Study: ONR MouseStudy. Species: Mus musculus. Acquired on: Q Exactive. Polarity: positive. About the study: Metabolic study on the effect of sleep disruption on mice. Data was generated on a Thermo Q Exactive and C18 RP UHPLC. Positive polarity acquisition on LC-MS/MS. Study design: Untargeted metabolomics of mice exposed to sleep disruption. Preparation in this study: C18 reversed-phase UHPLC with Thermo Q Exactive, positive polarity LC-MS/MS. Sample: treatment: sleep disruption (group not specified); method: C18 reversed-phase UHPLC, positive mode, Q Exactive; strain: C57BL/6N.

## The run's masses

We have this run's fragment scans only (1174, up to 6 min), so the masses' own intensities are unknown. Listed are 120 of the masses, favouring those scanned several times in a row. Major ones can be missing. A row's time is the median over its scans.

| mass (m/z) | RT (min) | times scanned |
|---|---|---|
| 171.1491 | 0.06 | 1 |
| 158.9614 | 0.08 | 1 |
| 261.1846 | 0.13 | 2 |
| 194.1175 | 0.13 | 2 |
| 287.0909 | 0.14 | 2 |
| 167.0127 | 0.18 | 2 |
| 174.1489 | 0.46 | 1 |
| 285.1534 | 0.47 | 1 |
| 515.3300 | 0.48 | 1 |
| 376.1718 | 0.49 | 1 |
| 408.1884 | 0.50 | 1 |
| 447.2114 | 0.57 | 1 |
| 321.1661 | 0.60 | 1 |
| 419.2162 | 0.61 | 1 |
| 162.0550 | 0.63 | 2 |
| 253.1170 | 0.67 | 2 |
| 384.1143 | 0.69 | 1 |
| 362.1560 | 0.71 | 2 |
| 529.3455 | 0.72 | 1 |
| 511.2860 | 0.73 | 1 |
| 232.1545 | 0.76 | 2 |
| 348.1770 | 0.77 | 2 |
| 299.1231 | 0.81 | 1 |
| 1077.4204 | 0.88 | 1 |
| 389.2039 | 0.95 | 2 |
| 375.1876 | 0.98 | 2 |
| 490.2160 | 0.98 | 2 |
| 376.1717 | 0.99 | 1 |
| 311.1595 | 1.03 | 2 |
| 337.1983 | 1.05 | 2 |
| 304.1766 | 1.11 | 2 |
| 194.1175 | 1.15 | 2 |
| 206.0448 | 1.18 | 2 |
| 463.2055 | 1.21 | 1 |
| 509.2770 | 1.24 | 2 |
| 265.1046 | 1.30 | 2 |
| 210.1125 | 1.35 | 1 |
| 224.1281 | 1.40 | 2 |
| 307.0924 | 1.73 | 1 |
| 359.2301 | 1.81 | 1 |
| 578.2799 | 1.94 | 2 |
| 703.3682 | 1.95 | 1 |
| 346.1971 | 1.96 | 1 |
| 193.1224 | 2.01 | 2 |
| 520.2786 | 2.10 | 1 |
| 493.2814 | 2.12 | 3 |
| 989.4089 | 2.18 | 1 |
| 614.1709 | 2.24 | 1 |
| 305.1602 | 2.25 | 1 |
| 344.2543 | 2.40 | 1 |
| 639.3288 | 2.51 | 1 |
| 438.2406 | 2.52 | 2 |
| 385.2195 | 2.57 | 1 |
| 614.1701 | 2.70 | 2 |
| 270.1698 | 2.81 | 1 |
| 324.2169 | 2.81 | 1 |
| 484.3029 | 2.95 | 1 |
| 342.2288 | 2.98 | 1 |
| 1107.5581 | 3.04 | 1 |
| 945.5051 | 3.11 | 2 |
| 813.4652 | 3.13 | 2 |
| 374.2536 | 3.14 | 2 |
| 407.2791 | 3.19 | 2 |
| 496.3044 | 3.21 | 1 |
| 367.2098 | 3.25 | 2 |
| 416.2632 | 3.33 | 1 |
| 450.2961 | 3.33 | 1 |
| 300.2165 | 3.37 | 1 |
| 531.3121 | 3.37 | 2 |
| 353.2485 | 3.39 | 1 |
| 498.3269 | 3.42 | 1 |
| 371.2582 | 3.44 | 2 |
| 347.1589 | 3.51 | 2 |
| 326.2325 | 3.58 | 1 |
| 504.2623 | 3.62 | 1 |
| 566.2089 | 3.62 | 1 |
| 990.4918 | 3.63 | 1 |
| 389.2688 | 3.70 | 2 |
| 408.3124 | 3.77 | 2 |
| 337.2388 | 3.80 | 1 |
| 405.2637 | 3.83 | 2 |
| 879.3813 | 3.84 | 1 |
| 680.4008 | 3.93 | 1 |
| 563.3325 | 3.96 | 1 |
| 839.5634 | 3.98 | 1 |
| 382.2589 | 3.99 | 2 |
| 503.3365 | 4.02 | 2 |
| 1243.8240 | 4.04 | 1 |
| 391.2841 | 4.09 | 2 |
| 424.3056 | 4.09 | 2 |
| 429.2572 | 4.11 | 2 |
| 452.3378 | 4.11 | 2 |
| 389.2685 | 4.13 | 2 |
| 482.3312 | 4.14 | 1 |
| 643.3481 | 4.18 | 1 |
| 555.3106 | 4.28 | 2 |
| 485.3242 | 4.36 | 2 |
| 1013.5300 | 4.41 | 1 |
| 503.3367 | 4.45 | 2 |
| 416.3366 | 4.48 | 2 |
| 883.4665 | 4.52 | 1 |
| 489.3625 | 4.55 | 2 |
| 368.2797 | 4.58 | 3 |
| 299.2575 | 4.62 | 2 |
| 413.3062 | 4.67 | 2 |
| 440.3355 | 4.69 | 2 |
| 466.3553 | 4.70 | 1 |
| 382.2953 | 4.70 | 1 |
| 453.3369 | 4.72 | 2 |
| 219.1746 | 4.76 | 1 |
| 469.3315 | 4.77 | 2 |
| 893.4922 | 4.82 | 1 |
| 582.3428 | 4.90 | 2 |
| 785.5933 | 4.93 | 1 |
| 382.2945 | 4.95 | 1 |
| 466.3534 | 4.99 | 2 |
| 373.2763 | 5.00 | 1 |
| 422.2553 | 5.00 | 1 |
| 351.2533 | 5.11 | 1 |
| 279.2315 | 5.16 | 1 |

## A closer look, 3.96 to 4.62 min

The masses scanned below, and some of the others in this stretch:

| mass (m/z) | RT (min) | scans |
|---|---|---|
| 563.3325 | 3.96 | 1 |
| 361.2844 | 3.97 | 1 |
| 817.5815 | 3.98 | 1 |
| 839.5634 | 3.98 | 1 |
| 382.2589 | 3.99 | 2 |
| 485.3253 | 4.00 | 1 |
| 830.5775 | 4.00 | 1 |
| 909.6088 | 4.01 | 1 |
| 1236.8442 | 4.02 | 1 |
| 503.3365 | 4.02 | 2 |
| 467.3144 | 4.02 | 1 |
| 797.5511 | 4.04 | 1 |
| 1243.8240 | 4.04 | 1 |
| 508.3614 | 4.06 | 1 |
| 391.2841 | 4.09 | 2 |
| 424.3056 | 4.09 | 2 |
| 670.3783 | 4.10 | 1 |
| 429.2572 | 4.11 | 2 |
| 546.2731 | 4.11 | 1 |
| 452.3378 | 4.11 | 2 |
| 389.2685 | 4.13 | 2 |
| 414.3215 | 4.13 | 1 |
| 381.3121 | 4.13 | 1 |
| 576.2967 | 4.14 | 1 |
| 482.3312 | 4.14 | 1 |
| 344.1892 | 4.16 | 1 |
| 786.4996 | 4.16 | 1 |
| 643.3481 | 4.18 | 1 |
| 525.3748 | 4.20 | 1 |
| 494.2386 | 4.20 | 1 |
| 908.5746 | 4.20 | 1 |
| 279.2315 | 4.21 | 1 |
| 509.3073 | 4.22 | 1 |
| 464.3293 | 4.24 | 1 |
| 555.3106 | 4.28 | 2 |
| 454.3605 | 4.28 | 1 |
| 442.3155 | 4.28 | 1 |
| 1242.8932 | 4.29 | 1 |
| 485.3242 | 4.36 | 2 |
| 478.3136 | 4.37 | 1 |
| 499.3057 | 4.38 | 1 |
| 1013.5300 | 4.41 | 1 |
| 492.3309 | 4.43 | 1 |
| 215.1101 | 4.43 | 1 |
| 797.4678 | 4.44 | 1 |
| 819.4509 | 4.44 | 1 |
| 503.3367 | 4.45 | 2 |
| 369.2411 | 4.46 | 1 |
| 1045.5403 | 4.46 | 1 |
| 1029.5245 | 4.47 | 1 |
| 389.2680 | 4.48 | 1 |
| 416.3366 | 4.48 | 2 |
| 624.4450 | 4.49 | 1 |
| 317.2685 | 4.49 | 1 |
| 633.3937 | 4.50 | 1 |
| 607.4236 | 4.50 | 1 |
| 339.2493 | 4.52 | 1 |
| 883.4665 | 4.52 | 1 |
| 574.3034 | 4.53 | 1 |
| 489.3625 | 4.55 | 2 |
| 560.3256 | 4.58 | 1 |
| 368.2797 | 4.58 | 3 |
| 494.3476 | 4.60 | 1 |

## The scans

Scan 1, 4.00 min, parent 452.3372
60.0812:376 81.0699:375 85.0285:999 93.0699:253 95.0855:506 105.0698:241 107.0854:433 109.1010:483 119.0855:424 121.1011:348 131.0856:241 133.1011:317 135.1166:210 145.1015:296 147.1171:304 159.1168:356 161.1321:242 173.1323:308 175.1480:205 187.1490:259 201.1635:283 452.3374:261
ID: [M+H]+ of CAR 19:3;O, C26H45NO5 (rule-based lipid annotation).
Assigned peaks: 60.0812 C3H10N+; 81.0699 C6H9+; 85.0285 C4H5O2+; 93.0699 C7H9+; 95.0855 C7H11+; 105.0698 C8H9+; 107.0854 C8H11+; 109.1010 C8H13+; 119.0855 C9H11+; 131.0856 C10H11+; 133.1011 C10H13+; 135.1166 C10H15+; 145.1015 C11H13+; 147.1171 C11H15+; 159.1168 C12H15+; 161.1321 C12H17+; 173.1323 C13H17+; 175.1480 C13H19+; 187.1490 C14H19+; 201.1635 C15H21+; 452.3374 precursor

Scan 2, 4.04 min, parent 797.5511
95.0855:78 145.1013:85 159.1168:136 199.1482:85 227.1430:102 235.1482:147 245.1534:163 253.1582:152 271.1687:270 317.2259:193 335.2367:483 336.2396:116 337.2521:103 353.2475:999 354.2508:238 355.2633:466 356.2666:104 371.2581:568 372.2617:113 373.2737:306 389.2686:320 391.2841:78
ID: By mass alone: 159.1168 C12H15+, 145.1013 C11H13+, 95.0855 C7H11+. No confident formula. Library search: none.

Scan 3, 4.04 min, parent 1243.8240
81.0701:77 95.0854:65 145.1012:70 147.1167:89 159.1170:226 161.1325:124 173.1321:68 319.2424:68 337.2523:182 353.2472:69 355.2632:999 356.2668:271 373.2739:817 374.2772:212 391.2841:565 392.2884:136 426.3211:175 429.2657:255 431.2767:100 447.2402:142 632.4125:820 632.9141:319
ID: By mass alone: 173.1321 C13H17+, 161.1325 C12H17+, 159.1170 C12H15+, 147.1167 C11H15+, 145.1012 C11H13+, 95.0854 C7H11+, 81.0701 C6H9+. No confident formula. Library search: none.

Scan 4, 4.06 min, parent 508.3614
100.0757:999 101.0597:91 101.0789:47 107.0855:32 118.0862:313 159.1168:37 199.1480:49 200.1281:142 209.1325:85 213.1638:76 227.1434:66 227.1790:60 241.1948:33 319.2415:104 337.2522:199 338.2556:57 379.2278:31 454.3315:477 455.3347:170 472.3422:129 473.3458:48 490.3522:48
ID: [M+H]+ of C29H49NO6: Val-CA, CC(C)C(NC(=O)CCC(C)C1CCC2C3C(O)CC4CC(O)CCC4(C)C3CC(O)C12C)C(=O)O, or an isomer much like it. Class: Steroids and steroid derivatives.
Assigned peaks: 100.0757 C5H10NO+; 101.0597 C5H9O2+; 118.0862 C5H12NO2+; 199.1480 C15H19+; 200.1281 C10H18NO3+; 209.1325 C16H17+; 213.1638 C16H21+; 227.1434 C16H19O+; 227.1790 C17H23+; 454.3315 C29H44NO3+; 472.3422 C29H46NO4+; 490.3522 C29H48NO5+

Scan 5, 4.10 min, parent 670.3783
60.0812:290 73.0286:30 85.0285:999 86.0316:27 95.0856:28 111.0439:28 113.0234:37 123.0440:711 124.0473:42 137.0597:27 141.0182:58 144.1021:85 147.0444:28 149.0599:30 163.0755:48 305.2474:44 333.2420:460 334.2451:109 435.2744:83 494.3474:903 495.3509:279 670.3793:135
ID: C34H56NO12+; most likely C34H55NO12 as [M+H]+. No structure assigned. Class: Fatty Acyls.
Possible structures for C34H55NO12 [M+H]+ (probability): C[N+](C)(C)CC(CC(=O)[O-])OC(=O)CCCCCCCCCCCCCCc1cc(O)cc(OC2OC(C(=O)O)C(O)C(O)C2O)c1 (in silico), p=0.22; not listed, p=0.78
Assigned peaks: 60.0812 C3H10N+; 85.0285 C4H5O2+; 123.0440 C7H7O2+; 141.0182 C6H5O4+; 144.1021 C7H14NO2+; 163.0755 C10H11O2+; 305.2474 C20H33O2+; 333.2420 C21H33O3+; 435.2744 C25H39O6+; 494.3474 C28H48NO6+; 670.3793 precursor

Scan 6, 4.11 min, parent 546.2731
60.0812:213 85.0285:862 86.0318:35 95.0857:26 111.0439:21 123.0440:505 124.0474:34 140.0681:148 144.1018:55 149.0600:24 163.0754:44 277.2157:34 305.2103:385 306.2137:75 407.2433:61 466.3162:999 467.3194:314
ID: C26H44NO9S+; most likely C26H43NO9S as [M+H]+. No structure assigned.
Possible structures for C26H43NO9S [M+H]+ (probability): C[N+](C)(C)CC(CC(=O)[O-])OC(=O)CCCCCCCCCCCCc1cc(O)cc(OS(=O)(=O)O)c1 (in silico), p=0.22; not listed, p=0.78
Assigned peaks: 60.0812 C3H10N+; 85.0285 C4H5O2+; 123.0440 C7H7O2+; 144.1018 C7H14NO2+; 163.0754 C10H11O2+; 305.2103 C19H29O3+; 407.2433 C23H35O6+; 466.3162 C26H44NO6+

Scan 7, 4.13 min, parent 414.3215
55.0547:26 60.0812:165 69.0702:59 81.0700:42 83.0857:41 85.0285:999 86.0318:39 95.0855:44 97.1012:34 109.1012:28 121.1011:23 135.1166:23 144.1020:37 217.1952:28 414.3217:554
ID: acylcarnitine; CAR 16:1;O; C23H43NO5; [M+H]+.
Assigned peaks: 60.0812 C3H10N+; 69.0702 C5H9+; 81.0700 C6H9+; 83.0857 C6H11+; 85.0285 C4H5O2+; 95.0855 C7H11+; 414.3217 precursor

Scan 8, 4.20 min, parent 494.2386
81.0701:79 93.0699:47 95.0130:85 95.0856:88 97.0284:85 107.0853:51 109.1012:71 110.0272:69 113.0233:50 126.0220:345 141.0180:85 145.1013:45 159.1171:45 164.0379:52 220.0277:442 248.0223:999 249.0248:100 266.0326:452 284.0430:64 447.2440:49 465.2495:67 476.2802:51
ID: By mass alone: 109.1012 C8H13+, 107.0853 C8H11+, 95.0856 C7H11+, 95.0130 C5H3O2+, 81.0701 C6H9+. No confident formula. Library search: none.

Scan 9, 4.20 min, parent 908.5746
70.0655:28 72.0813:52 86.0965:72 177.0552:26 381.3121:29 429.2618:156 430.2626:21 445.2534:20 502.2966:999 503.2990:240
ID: By mass alone: 86.0965 C5H12N+, 72.0813 C4H10N+. No confident formula. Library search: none.

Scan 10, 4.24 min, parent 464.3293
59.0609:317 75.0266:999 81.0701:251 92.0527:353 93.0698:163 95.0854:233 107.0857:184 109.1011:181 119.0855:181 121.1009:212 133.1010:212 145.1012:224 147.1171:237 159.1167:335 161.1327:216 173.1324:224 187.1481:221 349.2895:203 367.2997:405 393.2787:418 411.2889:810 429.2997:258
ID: By mass alone: 173.1324 C13H17+, 161.1327 C12H17+, 159.1167 C12H15+, 147.1171 C11H15+, 145.1012 C11H13+, 133.1010 C10H13+, 119.0855 C9H11+, 109.1011 C8H13+, 107.0857 C8H11+, 95.0854 C7H11+, 93.0698 C7H9+, 81.0701 C6H9+, 59.0609 C2H7N2+. No confident formula. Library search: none.

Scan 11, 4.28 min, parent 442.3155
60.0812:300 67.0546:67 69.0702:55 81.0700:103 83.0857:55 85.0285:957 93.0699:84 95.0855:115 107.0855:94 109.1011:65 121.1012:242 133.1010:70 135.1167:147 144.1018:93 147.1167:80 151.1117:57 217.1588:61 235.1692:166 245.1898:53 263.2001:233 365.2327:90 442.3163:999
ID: Fragments are those of a acylcarnitine. Mass fits CAR 17:2;O2, C24H43NO6, as [M+H]+.
Assigned peaks: 60.0812 C3H10N+; 67.0546 C5H7+; 69.0702 C5H9+; 81.0700 C6H9+; 83.0857 C6H11+; 85.0285 C4H5O2+; 93.0699 C7H9+; 95.0855 C7H11+; 107.0855 C8H11+; 109.1011 C8H13+; 133.1010 C10H13+; 135.1167 C10H15+; 144.1018 C7H14NO2+; 147.1167 C11H15+; 151.1117 C10H15O+; 217.1588 C15H21O+; 235.1692 C15H23O2+; 263.2001 C17H27O2+; 365.2327 C21H33O5+; 442.3163 precursor

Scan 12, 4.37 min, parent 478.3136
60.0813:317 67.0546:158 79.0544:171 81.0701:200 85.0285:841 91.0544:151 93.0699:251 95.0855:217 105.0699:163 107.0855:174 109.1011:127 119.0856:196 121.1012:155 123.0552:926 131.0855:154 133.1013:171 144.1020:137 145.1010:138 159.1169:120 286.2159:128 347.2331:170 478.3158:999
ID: Composition C27H44NO6+; not identified further.
Assigned peaks: 60.0813 C3H10N+; 67.0546 C5H7+; 79.0544 C6H7+; 81.0701 C6H9+; 85.0285 C4H5O2+; 91.0544 C7H7+; 93.0699 C7H9+; 95.0855 C7H11+; 105.0699 C8H9+; 107.0855 C8H11+; 109.1011 C8H13+; 119.0856 C9H11+; 131.0855 C10H11+; 133.1013 C10H13+; 144.1020 C7H14NO2+; 145.1010 C11H13+; 159.1169 C12H15+; 286.2159 C19H28NO+; 478.3158 precursor

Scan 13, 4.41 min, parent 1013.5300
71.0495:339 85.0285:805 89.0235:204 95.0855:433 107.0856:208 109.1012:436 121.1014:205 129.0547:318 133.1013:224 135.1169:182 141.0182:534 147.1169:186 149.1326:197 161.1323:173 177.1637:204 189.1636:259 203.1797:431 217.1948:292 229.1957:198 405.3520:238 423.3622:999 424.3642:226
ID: Composition C51H81O20+; not identified further.
Possible structures for C51H80O20 [M+H]+ (probability): CC1OC(OC2C(OC3C(OC4CCC5(C)C(CCC6(C)C5CC=C5C7CC(C)(C)CC(OC=CC(=O)O)C7(C)CCC56C)C4(C)CO)OC(C(=O)O)C(O)C3O)OC(CO)C(O)C2O)C(O)C(O)C1O, p=0.19; not listed, p=0.81
Assigned peaks: 71.0495 C4H7O+; 85.0285 C4H5O2+; 89.0235 C3H5O3+; 95.0855 C7H11+; 107.0856 C8H11+; 109.1012 C8H13+; 129.0547 C6H9O3+; 133.1013 C10H13+; 135.1169 C10H15+; 141.0182 C6H5O4+; 147.1169 C11H15+; 149.1326 C11H17+; 161.1323 C12H17+; 177.1637 C13H21+; 189.1636 C14H21+; 203.1797 C15H23+; 217.1948 C16H25+; 229.1957 C17H25+; 405.3520 C30H45+; 423.3622 C30H47O+

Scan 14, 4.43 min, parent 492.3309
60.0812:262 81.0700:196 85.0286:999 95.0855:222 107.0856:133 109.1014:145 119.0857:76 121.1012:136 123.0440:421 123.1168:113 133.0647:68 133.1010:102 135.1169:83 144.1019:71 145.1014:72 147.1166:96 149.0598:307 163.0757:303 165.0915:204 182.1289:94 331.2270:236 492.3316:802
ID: C28H46NO6+; most likely C28H45NO6 as [M+H]+. No structure assigned. Class: Fatty Acyls.
Possible structures for C28H45NO6 [M+H]+ (probability): C[N+](C)(C)CC(CC(=O)[O-])OC(=O)CCCCCC=CCCCCCCCc1cc(O)cc(O)c1 (in silico), p=0.18; not listed, p=0.82
Assigned peaks: 60.0812 C3H10N+; 81.0700 C6H9+; 85.0286 C4H5O2+; 95.0855 C7H11+; 107.0856 C8H11+; 109.1014 C8H13+; 119.0857 C9H11+; 123.0440 C7H7O2+; 123.1168 C9H15+; 133.0647 C9H9O+; 133.1010 C10H13+; 135.1169 C10H15+; 144.1019 C7H14NO2+; 145.1014 C11H13+; 147.1166 C11H15+; 149.0598 C9H9O2+; 163.0757 C10H11O2+; 165.0915 C10H13O2+; 331.2270 C21H31O3+; 492.3316 precursor

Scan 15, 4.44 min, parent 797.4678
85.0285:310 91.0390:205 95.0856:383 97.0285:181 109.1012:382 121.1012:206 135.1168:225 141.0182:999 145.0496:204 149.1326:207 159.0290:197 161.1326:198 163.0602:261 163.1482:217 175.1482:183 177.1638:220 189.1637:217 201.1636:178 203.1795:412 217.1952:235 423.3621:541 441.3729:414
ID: [M+H]+ of C42H68O14; a weak lead is Soyasaponin III, CC1(C)CC(O)C2(C)CCC3(C)C(=CCC4C5(C)CCC(OC6OC(C(=O)O)C(O)C(O)C6OC6OC(CO)C(O)C(O)C6O)C(C)(CO)C5CCC43C)C2C1 or something close to it.
Possible structures for C42H68O14 [M+H]+ (probability): Soyasaponin III, CC1(C)CC(O)C2(C)CCC3(C)C(=CCC4C5(C)CCC(OC6OC(C(=O)O)C(O)C(O)C6OC6OC(CO)C(O)C(O)C6O)C(C)(CO)C5CCC43C)C2C1, p=0.29; not listed, p=0.71
Assigned peaks: 85.0285 C4H5O2+; 91.0390 C3H7O3+; 95.0856 C7H11+; 97.0285 C5H5O2+; 109.1012 C8H13+; 135.1168 C10H15+; 141.0182 C6H5O4+; 145.0496 C6H9O4+; 149.1326 C11H17+; 159.0290 C6H7O5+; 161.1326 C12H17+; 163.0602 C6H11O5+; 163.1482 C12H19+; 175.1482 C13H19+; 177.1638 C13H21+; 189.1637 C14H21+; 201.1636 C15H21+; 203.1795 C15H23+; 217.1952 C16H25+; 423.3621 C30H47O+; 441.3729 C30H49O2+

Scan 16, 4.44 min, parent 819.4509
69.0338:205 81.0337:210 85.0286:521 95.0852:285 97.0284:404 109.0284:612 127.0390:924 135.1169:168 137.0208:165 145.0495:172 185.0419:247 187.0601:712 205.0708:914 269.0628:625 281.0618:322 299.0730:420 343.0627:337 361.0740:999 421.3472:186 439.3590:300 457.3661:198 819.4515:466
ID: Appears at about the same time as scan 15, and the two masses fit one molecule, C42H68O14, as [M+H]+ there and [M+Na]+ here. [M+Na]+ of C42H68O14; a weak lead is Soyasaponin III, CC1(C)CC(O)C2(C)CCC3(C)C(=CCC4C5(C)CCC(OC6OC(C(=O)O)C(O)C(O)C6OC6OC(CO)C(O)C(O)C6O)C(C)(CO)C5CCC43C)C2C1 or something close to it.
Possible structures for C42H68O14 [M+Na]+ (probability): Soyasaponin III, CC1(C)CC(O)C2(C)CCC3(C)C(=CCC4C5(C)CCC(OC6OC(C(=O)O)C(O)C(O)C6OC6OC(CO)C(O)C(O)C6O)C(C)(CO)C5CCC43C)C2C1, p=0.11; not listed, p=0.89
Assigned peaks: 69.0338 C4H5O+; 81.0337 C5H5O+; 85.0286 C4H5O2+; 95.0852 C7H11+; 97.0284 C5H5O2+; 109.0284 C6H5O2+; 127.0390 C6H7O3+; 135.1169 C10H15+; 137.0208 C5H6NaO3+; 145.0495 C6H9O4+; 185.0419 C6H10NaO5+; 187.0601 C8H11O5+; 205.0708 C8H13O6+; 269.0628 C10H14NaO7+; 281.0618 C11H14NaO7+; 299.0730 C11H16NaO8+; 343.0627 C12H16NaO10+; 361.0740 C12H18NaO11+; 421.3472 C30H45O+; 439.3590 C30H47O2+; 819.4515 precursor

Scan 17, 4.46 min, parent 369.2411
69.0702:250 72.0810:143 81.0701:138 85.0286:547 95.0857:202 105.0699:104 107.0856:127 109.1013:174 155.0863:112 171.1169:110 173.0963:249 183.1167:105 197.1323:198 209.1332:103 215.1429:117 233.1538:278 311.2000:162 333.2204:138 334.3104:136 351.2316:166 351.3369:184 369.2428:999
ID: Composition C24H33O3+; not identified further. May be an in-source fragment.
Assigned peaks: 69.0702 C5H9+; 81.0701 C6H9+; 85.0286 C4H5O2+; 95.0857 C7H11+; 105.0699 C8H9+; 107.0856 C8H11+; 109.1013 C8H13+; 155.0863 C12H11+; 171.1169 C13H15+; 173.0963 C12H13O+; 183.1167 C14H15+; 197.1323 C15H17+; 209.1332 C16H17+; 215.1429 C15H19O+; 233.1538 C15H21O2+; 311.2000 C21H27O2+; 333.2204 C24H29O+; 351.2316 C24H31O2+; 369.2428 precursor

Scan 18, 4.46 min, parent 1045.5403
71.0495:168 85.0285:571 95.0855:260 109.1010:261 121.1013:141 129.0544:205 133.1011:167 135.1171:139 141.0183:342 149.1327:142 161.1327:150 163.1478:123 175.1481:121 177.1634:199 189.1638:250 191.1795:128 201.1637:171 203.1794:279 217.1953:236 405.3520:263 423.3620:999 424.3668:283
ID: By mass alone: 163.1478 C12H19+, 161.1327 C12H17+, 149.1327 C11H17+, 135.1171 C10H15+, 133.1011 C10H13+, 109.1010 C8H13+, 95.0855 C7H11+, 85.0285 C4H5O2+, 71.0495 C4H7O+. No confident formula. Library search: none.

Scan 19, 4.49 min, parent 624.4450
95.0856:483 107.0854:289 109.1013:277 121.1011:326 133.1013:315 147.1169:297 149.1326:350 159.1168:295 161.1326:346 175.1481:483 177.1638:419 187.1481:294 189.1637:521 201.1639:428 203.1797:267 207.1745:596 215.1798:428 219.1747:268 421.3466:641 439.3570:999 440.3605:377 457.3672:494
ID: C35H62NO8+; most likely C35H58O8 as [M+NH4]+. No structure assigned. Class: Prenol lipids.
Possible structures for C35H58O8 [M+NH4]+ (probability): CC1(C)CC2C3=CCC4C5(C)CCC(O)C(C)(CO)C5CCC4(C)C3(C)CCC2(C)C(OC2OCC(O)C(O)C2O)C1O, p=0.13; CC1(C)CC2C3=CCC4C5(C)CCC(O)C(C)(CO)C5CCC4(C)C3(C)CCC2(C)C(O)C1OC1OCC(O)C(O)C1O, p=0.05; not listed, p=0.82
Assigned peaks: 95.0856 C7H11+; 107.0854 C8H11+; 109.1013 C8H13+; 133.1013 C10H13+; 147.1169 C11H15+; 149.1326 C11H17+; 159.1168 C12H15+; 161.1326 C12H17+; 175.1481 C13H19+; 177.1638 C13H21+; 187.1481 C14H19+; 189.1637 C14H21+; 201.1639 C15H21+; 203.1797 C15H23+; 207.1745 C14H23O+; 215.1798 C16H23+; 219.1747 C15H23O+; 457.3672 C30H49O3+

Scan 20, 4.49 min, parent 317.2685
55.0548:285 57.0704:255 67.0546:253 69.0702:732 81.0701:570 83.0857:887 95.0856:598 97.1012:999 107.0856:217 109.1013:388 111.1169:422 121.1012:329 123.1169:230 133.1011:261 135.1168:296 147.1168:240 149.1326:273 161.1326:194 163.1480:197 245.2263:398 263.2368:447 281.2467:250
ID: C18H37O4+; most likely C18H36O4 as [M+H]+. No structure assigned. Class: Fatty Acyls.
Assigned peaks: 55.0548 C4H7+; 57.0704 C4H9+; 67.0546 C5H7+; 69.0702 C5H9+; 81.0701 C6H9+; 83.0857 C6H11+; 95.0856 C7H11+; 97.1012 C7H13+; 107.0856 C8H11+; 109.1013 C8H13+; 111.1169 C8H15+; 123.1169 C9H15+; 133.1011 C10H13+; 135.1168 C10H15+; 147.1168 C11H15+; 149.1326 C11H17+; 161.1326 C12H17+; 163.1480 C12H19+; 245.2263 C18H29+; 263.2368 C18H31O+; 281.2467 C18H33O2+

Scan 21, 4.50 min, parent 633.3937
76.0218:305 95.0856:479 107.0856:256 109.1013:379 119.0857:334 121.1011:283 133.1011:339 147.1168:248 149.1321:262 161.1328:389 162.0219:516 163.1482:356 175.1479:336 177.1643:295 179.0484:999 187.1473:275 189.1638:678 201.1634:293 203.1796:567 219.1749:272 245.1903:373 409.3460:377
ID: C35H57N2O6S+; most likely C35H56N2O6S as [M+H]+. No structure assigned.
Assigned peaks: 76.0218 C2H6NS+; 95.0856 C7H11+; 107.0856 C8H11+; 109.1013 C8H13+; 119.0857 C9H11+; 133.1011 C10H13+; 147.1168 C11H15+; 149.1321 C11H17+; 161.1328 C12H17+; 162.0219 C5H8NO3S+; 163.1482 C12H19+; 175.1479 C13H19+; 177.1643 C13H21+; 187.1473 C14H19+; 189.1638 C14H21+; 201.1634 C15H21+; 203.1796 C15H23+; 219.1749 C15H23O+; 245.1903 C17H25O+; 409.3460 C29H45O+

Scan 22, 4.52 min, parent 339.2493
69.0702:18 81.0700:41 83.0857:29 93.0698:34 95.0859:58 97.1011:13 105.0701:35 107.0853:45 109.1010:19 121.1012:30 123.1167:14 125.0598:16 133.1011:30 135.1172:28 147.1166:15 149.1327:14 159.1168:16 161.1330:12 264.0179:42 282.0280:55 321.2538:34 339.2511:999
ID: Appears at about the same time as scan 20, and together they fit one molecule, C18H36O4, as [M+H]+ there and [M+Na]+ here. [M+Na]+ of C18H36O4; a weak lead is 9,10-Dihydroxystearic acid, CCCCCCCCC(O)C(O)CCCCCCCC(=O)O or something close to it. This ion alone may not settle the call.
Assigned peaks: 69.0702 C5H9+; 81.0700 C6H9+; 83.0857 C6H11+; 93.0698 C7H9+; 95.0859 C7H11+; 97.1011 C7H13+; 105.0701 C8H9+; 107.0853 C8H11+; 109.1010 C8H13+; 123.1167 C9H15+; 125.0598 C7H9O2+; 133.1011 C10H13+; 135.1172 C10H15+; 147.1166 C11H15+; 149.1327 C11H17+; 159.1168 C12H15+; 161.1330 C12H17+; 339.2511 precursor

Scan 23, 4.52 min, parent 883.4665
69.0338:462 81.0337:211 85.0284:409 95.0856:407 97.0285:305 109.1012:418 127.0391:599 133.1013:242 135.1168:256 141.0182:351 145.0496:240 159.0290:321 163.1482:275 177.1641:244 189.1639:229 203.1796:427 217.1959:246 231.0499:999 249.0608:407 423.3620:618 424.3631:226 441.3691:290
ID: Composition C45H71O17+; not identified further.
Assigned peaks: 69.0338 C4H5O+; 81.0337 C5H5O+; 85.0284 C4H5O2+; 95.0856 C7H11+; 97.0285 C5H5O2+; 109.1012 C8H13+; 127.0391 C6H7O3+; 133.1013 C10H13+; 135.1168 C10H15+; 141.0182 C6H5O4+; 145.0496 C6H9O4+; 159.0290 C6H7O5+; 163.1482 C12H19+; 177.1641 C13H21+; 189.1639 C14H21+; 203.1796 C15H23+; 217.1959 C16H25+; 231.0499 C9H11O7+; 249.0608 C9H13O8+; 423.3620 C30H47O+

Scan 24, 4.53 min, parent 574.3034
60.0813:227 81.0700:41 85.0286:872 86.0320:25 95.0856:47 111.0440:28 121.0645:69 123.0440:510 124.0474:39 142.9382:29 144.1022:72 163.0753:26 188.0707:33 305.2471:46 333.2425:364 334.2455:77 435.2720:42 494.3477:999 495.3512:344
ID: C28H48NO9S+; most likely C28H47NO9S as [M+H]+. No structure assigned.
Possible structures for C28H47NO9S [M+H]+ (probability): C[N+](C)(C)CC(CC(=O)[O-])OC(=O)CCCCCCCCCCCCCCc1cc(O)cc(OS(=O)(=O)O)c1 (in silico), p=0.22; not listed, p=0.78
Assigned peaks: 60.0813 C3H10N+; 81.0700 C6H9+; 85.0286 C4H5O2+; 95.0856 C7H11+; 121.0645 C8H9O+; 123.0440 C7H7O2+; 144.1022 C7H14NO2+; 305.2471 C20H33O2+; 333.2425 C21H33O3+; 435.2720 C25H39O6+; 494.3477 C28H48NO6+

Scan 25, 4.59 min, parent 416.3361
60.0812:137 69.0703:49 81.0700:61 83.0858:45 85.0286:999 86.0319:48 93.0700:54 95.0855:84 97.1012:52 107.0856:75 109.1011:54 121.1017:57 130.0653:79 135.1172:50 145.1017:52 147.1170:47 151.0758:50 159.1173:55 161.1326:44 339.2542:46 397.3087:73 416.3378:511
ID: [M+H]+ of CAR 16:0;O, C23H45NO5 (rule-based lipid annotation).
Assigned peaks: 60.0812 C3H10N+; 69.0703 C5H9+; 81.0700 C6H9+; 83.0858 C6H11+; 85.0286 C4H5O2+; 93.0700 C7H9+; 95.0855 C7H11+; 97.1012 C7H13+; 107.0856 C8H11+; 109.1011 C8H13+; 130.0653 C9H8N+; 135.1172 C10H15+; 145.1017 C11H13+; 147.1170 C11H15+; 151.0758 C9H11O2+; 159.1173 C12H15+; 161.1326 C12H17+; 339.2542 C20H35O4+; 416.3378 precursor

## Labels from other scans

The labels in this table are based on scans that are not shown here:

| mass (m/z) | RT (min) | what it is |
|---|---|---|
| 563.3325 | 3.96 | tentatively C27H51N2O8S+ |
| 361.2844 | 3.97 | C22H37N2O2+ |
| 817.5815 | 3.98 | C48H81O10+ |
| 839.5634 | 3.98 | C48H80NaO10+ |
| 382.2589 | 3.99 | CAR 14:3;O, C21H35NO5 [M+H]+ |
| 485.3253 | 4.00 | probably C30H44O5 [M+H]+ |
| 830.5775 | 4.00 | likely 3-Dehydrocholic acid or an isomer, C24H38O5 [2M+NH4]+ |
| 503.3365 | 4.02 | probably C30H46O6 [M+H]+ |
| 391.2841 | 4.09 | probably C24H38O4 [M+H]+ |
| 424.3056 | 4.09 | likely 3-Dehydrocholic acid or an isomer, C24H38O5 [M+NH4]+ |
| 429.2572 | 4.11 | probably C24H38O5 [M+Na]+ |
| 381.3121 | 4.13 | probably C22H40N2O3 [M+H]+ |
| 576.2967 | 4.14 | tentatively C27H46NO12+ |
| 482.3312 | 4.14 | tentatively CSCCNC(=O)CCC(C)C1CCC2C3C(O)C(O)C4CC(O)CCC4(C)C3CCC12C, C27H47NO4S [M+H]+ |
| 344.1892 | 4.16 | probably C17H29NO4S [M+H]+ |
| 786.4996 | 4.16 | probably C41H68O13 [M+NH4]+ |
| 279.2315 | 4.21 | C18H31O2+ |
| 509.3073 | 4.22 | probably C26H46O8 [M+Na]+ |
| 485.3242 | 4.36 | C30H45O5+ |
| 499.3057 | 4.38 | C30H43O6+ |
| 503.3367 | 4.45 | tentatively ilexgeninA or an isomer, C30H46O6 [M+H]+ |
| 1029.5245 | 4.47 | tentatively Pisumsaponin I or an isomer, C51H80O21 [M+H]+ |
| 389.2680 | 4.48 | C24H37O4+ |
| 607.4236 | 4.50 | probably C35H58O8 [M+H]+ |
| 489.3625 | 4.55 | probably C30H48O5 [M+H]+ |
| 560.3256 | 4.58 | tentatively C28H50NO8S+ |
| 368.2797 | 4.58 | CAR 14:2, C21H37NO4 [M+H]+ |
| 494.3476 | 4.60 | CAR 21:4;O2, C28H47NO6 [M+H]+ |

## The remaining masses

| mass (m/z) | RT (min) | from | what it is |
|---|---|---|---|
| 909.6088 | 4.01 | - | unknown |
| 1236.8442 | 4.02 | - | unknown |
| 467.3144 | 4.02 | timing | probably [M+H-2H2O]+ of the molecule that gives 503.3365 (C30H46O6) |
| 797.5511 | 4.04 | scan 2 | unknown |
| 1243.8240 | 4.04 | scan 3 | unknown |
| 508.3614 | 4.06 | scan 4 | Val-CA or an isomer, C29H49NO6 [M+H]+ |
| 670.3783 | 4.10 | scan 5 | probably C34H55NO12 [M+H]+ |
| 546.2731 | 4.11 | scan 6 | probably C26H43NO9S [M+H]+ |
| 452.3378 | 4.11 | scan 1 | CAR 19:3;O, C26H45NO5 [M+H]+ |
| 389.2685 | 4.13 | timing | probably [M+H-H2O]+ of the molecule that gives 424.3056 (likely 3-Dehydrocholic acid or an isomer) |
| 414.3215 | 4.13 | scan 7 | CAR 16:1;O, C23H43NO5 [M+H]+ |
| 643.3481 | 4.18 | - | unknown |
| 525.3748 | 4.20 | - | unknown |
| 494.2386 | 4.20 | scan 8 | unknown |
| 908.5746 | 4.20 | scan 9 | unknown |
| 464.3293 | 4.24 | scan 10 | unknown |
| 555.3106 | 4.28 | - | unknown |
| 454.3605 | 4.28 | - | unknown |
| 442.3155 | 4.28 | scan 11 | CAR 17:2;O2, C24H43NO6 [M+H]+ |
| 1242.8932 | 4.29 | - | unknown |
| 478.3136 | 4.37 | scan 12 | C27H44NO6+ |
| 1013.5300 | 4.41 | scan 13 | C51H81O20+ |
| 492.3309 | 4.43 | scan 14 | probably C28H45NO6 [M+H]+ |
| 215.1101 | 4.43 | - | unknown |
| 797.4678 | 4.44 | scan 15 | tentatively Soyasaponin III or an isomer, C42H68O14 [M+H]+ |
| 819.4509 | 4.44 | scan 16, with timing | probably [M+Na]+ of the molecule that gives 797.4678 (tentatively Soyasaponin III or an isomer) |
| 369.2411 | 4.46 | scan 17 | probably C24H33O3+ |
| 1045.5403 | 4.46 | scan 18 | unknown |
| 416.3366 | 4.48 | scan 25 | CAR 16:0;O, C23H45NO5 [M+H]+ |
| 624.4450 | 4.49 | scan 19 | probably C35H58O8 [M+NH4]+ |
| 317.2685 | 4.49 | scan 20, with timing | probably [M+H]+ of the molecule that gives 339.2493 (tentatively 9,10-Dihydroxystearic acid or an isomer) |
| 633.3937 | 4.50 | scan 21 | probably C35H56N2O6S [M+H]+ |
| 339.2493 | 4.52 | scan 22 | tentatively 9,10-Dihydroxystearic acid or an isomer, C18H36O4 [M+Na]+ |
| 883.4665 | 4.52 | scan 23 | C45H71O17+ |
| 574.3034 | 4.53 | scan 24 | probably C28H47NO9S [M+H]+ |

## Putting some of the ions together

- At 4.02 min, 2 masses probably come from one molecule, C30H46O6: 503.3365 [M+H]+ and 467.3144 [M+H-2H2O]+.
- At 4.09 min, 2 masses probably come from one molecule, likely 3-Dehydrocholic acid or an isomer (C24H38O5): 424.3056 [M+NH4]+ and 389.2685 [M+H-H2O]+.
- At 4.44 min, 2 masses probably come from one molecule, tentatively Soyasaponin III or an isomer (C42H68O14): 797.4678 [M+H]+ and 819.4509 [M+Na]+.
- At 4.52 min, 2 masses probably come from one molecule, tentatively 9,10-Dihydroxystearic acid or an isomer (C18H36O4): 339.2493 [M+Na]+ and 317.2685 [M+H]+.